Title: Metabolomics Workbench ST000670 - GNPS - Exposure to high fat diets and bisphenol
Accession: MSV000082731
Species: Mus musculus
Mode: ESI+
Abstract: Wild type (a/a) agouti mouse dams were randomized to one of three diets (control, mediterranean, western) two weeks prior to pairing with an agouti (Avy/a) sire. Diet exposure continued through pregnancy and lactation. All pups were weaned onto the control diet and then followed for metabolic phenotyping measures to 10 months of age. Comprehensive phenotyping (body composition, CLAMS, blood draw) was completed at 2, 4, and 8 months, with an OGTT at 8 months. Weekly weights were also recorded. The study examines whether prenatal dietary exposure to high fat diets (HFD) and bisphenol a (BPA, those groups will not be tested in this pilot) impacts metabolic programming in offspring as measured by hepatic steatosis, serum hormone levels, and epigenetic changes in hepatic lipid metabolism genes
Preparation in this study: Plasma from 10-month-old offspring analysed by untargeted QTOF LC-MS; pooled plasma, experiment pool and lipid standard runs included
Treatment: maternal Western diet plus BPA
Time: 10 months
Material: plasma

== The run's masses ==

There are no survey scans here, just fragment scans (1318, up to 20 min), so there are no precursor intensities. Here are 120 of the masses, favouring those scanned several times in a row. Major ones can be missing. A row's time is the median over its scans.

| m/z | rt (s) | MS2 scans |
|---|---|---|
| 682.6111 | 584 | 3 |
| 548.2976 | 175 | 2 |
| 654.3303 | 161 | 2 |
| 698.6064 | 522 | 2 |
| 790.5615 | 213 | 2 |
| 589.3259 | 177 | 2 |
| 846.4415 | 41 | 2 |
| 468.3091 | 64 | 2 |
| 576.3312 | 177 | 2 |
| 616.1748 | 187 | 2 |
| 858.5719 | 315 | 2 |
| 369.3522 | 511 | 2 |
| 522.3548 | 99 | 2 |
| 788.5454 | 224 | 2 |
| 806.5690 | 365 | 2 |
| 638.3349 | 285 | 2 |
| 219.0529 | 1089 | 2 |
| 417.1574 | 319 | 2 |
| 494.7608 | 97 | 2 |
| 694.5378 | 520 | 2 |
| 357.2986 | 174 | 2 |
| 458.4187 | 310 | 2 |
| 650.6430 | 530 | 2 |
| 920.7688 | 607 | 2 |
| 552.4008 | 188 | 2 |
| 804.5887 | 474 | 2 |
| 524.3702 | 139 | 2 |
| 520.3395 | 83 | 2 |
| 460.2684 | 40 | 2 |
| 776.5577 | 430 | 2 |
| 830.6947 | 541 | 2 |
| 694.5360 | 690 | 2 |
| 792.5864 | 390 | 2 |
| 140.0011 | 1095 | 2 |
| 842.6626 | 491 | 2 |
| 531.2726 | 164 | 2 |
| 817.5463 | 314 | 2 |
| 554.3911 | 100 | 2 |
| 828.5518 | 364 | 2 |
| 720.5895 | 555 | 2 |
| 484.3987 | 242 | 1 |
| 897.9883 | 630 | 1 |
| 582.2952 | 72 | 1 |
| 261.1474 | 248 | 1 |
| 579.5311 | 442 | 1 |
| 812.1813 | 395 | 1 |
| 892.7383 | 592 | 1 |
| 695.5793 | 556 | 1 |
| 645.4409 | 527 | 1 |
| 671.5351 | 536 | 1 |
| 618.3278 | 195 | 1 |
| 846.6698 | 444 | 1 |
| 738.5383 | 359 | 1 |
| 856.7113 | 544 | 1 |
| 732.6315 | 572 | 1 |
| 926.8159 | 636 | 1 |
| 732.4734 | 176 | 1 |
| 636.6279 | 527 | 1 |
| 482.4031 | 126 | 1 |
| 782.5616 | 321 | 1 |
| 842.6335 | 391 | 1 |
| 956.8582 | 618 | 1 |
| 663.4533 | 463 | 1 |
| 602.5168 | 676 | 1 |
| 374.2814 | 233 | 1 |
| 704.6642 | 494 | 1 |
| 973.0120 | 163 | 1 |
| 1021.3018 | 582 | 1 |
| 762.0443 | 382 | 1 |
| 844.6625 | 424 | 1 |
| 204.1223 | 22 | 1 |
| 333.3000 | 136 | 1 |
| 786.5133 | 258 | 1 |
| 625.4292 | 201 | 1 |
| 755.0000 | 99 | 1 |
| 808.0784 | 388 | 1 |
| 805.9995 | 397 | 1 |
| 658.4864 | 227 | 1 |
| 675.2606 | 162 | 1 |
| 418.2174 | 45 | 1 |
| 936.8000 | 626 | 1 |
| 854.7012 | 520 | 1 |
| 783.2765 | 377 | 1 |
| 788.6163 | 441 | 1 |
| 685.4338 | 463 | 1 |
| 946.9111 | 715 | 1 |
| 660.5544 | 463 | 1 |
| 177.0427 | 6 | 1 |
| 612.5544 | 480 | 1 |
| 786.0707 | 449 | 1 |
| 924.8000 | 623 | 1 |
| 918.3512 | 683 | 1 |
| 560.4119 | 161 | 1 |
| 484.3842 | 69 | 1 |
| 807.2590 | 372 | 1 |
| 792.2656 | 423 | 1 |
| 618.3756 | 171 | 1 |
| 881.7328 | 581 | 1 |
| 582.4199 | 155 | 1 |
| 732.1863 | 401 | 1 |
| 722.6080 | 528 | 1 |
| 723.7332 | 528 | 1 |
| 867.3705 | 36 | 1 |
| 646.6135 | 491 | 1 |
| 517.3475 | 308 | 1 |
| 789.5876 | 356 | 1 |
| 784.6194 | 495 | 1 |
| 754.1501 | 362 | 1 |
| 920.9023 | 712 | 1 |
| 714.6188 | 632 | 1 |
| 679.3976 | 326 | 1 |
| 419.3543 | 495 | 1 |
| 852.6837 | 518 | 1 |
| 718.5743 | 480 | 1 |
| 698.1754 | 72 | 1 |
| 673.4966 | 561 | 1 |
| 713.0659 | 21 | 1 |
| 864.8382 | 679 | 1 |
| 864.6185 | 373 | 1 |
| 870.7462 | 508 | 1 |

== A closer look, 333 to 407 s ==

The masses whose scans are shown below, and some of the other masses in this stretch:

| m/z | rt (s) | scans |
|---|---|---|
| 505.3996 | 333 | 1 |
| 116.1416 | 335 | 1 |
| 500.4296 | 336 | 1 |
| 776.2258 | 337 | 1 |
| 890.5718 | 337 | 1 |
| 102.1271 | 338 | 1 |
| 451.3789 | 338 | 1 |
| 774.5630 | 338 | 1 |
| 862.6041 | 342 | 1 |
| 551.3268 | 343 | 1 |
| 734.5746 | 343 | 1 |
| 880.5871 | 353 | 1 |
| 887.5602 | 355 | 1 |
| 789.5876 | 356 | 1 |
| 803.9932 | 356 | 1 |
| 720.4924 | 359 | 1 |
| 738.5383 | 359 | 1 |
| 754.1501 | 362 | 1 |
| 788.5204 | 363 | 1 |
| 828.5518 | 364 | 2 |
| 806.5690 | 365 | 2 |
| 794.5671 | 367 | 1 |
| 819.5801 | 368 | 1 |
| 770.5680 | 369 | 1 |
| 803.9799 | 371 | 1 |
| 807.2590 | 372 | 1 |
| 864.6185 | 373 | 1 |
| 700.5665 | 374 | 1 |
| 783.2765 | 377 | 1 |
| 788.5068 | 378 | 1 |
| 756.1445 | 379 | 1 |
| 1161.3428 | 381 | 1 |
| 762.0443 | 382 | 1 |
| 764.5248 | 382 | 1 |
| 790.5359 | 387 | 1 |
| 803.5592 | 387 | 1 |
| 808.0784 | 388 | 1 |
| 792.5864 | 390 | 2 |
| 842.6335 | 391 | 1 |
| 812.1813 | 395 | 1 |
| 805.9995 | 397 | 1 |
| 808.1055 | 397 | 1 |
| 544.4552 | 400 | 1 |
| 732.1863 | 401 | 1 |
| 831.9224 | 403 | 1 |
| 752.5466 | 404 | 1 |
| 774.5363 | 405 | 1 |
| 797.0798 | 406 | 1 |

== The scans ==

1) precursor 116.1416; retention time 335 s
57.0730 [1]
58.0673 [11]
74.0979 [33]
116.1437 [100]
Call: Ion formula probably C7H18N+.

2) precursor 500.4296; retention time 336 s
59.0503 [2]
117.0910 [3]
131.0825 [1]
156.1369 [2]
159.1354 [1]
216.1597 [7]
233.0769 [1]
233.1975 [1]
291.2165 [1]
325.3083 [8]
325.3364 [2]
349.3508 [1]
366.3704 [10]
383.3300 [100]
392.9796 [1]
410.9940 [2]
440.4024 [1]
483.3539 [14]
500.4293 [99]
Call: Ranked ion formulas (unconfirmed): C29H58NO5+, score 0.75. If C29H58NO5+: assigned ions: 383.3300 C27H43O+, 325.3083 C21H41O2+, 216.1597 C11H22NO3+. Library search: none.

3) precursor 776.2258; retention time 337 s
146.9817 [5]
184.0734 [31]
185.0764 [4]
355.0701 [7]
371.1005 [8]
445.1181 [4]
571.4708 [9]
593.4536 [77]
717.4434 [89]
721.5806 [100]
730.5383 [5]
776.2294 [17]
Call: Likely siloxane background ion. This scan alone may not settle the call. (p = 0.92)

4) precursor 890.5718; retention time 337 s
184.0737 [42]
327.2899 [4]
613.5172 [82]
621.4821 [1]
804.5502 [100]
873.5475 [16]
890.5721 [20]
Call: Ion formula probably C46H85NO13P+. (p = 0.88). Class: Glycerophospholipids.
Peak assignments:
890.5721 = C46H85NO13P+ precursor
873.5475 = C46H82O13P+
613.5172 = C40H69O4+
327.2899 = C20H39O3+
184.0737 = C5H15NO4P+

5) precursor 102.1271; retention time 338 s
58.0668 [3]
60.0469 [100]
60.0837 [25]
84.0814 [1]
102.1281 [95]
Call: Ion formula probably C6H16N+.

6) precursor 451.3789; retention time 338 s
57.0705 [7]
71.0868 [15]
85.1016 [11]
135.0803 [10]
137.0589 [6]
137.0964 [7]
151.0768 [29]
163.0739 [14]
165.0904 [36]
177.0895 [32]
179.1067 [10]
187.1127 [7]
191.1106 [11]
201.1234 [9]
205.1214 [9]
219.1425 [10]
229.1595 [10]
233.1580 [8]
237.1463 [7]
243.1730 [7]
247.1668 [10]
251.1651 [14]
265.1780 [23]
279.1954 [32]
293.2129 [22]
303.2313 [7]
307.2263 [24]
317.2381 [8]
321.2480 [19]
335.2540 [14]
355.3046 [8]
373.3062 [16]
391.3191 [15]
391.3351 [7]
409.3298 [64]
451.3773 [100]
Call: Fragments with one fitting formula: 137.0964 C9H13O+, 85.1016 C6H13+, 57.0705 C4H9+. Formula: undetermined. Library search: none.

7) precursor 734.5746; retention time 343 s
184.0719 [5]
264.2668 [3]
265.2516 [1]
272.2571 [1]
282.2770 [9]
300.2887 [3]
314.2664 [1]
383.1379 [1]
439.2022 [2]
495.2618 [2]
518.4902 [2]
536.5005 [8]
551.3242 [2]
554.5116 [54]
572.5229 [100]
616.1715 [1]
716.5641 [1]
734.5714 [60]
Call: [M+H]+ of HexCer 34:0;O4, C40H79NO10; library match, given at the level the spectrum supports. Compound class: hexosylceramide.
Peak assignments:
734.5714 = C40H80NO10+ precursor
572.5229 = C34H70NO5+
554.5116 = C34H68NO4+
536.5005 = C34H66NO3+
300.2887 = C18H38NO2+
272.2571 = C16H34NO2+
265.2516 = C18H33O+
264.2668 = C18H34N+

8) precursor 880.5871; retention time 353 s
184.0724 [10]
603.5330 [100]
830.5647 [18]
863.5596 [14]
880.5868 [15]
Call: Likely formula C45H83O13P ([M+NH4]+, ion C45H87NO13P+). (p = 0.93). Class: Glycerophospholipids.
Peak assignments:
880.5868 = C45H87NO13P+ precursor
863.5596 = C45H84O13P+
603.5330 = C39H71O4+
184.0724 = C5H15NO4P+

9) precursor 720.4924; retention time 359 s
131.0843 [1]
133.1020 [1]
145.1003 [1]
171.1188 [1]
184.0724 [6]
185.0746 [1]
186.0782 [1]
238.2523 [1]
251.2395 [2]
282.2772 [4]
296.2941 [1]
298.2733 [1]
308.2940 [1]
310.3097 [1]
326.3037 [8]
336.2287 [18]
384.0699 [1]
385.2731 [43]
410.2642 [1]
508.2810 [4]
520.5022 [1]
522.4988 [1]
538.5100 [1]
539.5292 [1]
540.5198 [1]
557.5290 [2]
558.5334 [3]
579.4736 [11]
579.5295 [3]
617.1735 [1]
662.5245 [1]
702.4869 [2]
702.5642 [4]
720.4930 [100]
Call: Ion formula C41H71NO7P+; adduct and structure open. (p = 0.99). Class: Glycerophospholipids.
Peak assignments:
720.4930 = C41H71NO7P+ precursor
557.5290 = C38H69O2+
508.2810 = C27H43NO6P+
336.2287 = C16H35NO4P+
326.3037 = C20H40NO2+
184.0724 = C5H15NO4P+

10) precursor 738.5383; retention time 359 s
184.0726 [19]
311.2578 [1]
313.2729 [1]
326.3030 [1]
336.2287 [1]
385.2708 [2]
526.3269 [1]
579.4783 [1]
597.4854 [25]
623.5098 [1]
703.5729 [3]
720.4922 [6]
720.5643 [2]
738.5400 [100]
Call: Lipid: PC O-34:5 (C42H76NO7P, [M+H]+). Only the total of carbons and double bonds is known.
Peak assignments:
738.5400 = C42H77NO7P+ precursor
385.2708 = C18H42O6P+
336.2287 = C16H35NO4P+
311.2578 = C19H35O3+
184.0726 = C5H15NO4P+

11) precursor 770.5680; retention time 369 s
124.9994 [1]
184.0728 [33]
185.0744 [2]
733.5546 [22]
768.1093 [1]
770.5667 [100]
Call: Ion formula C43H81NO8P+; adduct and structure open. (p = 0.99). Class: Glycerophospholipids.
Peak assignments:
770.5667 = C43H81NO8P+ precursor
184.0728 = C5H15NO4P+

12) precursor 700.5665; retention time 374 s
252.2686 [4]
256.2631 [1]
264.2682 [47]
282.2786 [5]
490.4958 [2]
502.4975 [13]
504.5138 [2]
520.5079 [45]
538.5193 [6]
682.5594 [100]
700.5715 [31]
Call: HexCer 18:1;O2/16:0, C40H77NO8, [M+H]+ (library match). Double-bond positions are not determined. Belongs to hexosylceramide.
Peak assignments:
700.5715 = C40H78NO8+ precursor
682.5594 = C40H76NO7+
520.5079 = C34H66NO2+
502.4975 = C34H64NO+
282.2786 = C18H36NO+
264.2682 = C18H34N+
256.2631 = C16H34NO+
252.2686 = C17H34N+

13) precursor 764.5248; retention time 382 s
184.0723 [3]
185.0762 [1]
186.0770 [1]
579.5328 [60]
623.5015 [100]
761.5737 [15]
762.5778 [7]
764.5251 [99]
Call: Level 3: PE 38:6 | C43H74NO8P | [M+H]+.
Peak assignments:
764.5251 = C43H75NO8P+ precursor
579.5328 = C37H71O4+

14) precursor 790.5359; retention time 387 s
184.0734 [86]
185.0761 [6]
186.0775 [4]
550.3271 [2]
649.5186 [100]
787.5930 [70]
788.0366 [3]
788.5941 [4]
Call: Ion formula C45H77NO8P+; adduct and structure open. (p = 0.98). Class: Glycerophospholipids.
Peak assignments:
649.5186 = C43H69O4+
184.0734 = C5H15NO4P+

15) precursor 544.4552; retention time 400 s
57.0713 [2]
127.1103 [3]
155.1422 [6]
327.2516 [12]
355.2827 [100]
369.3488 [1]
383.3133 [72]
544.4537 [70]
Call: Likely formula C31H58O6 ([M+NH4]+, ion C31H62NO6+). (p = 0.99). Class: Glycerolipids.
Peak assignments:
544.4537 = C31H62NO6+ precursor
383.3133 = C23H43O4+
355.2827 = C21H39O4+
327.2516 = C19H35O4+
155.1422 = C10H19O+

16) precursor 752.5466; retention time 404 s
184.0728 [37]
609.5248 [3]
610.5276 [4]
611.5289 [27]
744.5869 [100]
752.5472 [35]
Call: Ion formula probably C43H77NO7P+. What was isolated is the M+2 isotope of that ion.

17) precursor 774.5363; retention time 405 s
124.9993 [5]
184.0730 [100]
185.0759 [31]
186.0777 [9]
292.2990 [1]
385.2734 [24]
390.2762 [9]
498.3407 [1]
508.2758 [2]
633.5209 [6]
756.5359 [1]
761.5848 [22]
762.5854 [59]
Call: Ion formula C45H77NO7P+; adduct and structure open. (p = 0.99). Class: Glycerophospholipids.
Peak assignments:
390.2762 = C20H41NO4P+
184.0730 = C5H15NO4P+
124.9993 = C2H6O4P+

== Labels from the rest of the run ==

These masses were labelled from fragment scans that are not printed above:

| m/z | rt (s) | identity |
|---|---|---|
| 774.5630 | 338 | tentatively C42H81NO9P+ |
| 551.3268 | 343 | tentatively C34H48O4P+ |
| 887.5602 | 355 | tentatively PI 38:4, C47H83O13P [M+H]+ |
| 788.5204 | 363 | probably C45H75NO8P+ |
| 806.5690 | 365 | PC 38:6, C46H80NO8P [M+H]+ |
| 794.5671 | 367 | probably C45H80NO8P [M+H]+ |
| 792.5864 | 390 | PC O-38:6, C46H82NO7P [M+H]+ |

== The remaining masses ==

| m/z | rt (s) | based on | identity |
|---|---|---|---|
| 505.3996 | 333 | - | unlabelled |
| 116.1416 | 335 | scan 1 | tentatively C7H18N+ |
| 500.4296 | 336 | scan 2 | unlabelled |
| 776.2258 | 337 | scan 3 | probably a siloxane background ion |
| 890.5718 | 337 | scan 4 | tentatively C46H85NO13P+ |
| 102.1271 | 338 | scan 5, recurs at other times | tentatively C6H16N+ (perhaps background, or a peak's tail) |
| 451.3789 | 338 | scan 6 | unlabelled |
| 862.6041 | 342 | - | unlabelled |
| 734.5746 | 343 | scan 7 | putatively HexCer 34:0;O4, C40H79NO10 [M+H]+ |
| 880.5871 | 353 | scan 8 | probably C45H83O13P [M+NH4]+ |
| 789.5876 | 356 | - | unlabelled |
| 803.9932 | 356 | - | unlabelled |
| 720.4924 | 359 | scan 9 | C41H71NO7P+ |
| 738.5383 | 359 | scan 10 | PC O-34:5, C42H76NO7P [M+H]+ |
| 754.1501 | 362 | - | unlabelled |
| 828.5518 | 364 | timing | probably [M+Na]+ of the molecule that gives 806.5690 (PC 38:6) |
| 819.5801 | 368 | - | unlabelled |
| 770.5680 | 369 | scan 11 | C43H81NO8P+ |
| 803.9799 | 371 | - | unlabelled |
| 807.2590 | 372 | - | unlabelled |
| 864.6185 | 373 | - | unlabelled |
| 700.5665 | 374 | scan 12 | putatively HexCer 18:1;O2/16:0, C40H77NO8 [M+H]+ |
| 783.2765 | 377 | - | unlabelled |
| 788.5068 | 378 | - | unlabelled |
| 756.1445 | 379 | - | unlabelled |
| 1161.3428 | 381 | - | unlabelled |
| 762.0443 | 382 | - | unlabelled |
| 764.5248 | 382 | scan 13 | PE 38:6, C43H74NO8P [M+H]+ |
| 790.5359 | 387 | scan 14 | C45H77NO8P+ |
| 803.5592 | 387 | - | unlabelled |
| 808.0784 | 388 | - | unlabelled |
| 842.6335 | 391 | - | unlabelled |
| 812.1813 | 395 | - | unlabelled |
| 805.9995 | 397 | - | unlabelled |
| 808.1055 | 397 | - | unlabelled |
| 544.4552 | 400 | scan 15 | probably C31H58O6 [M+NH4]+ |
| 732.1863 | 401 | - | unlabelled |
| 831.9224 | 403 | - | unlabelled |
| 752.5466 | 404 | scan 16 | perhaps an isotope peak of C43H77NO7P+ |
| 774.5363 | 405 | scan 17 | C45H77NO7P+ |
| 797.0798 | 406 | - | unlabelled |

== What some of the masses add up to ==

- At 365 s, 2 masses probably come from one molecule, PC 38:6 (C46H80NO8P): 806.5690 [M+H]+ and 828.5518 [M+Na]+.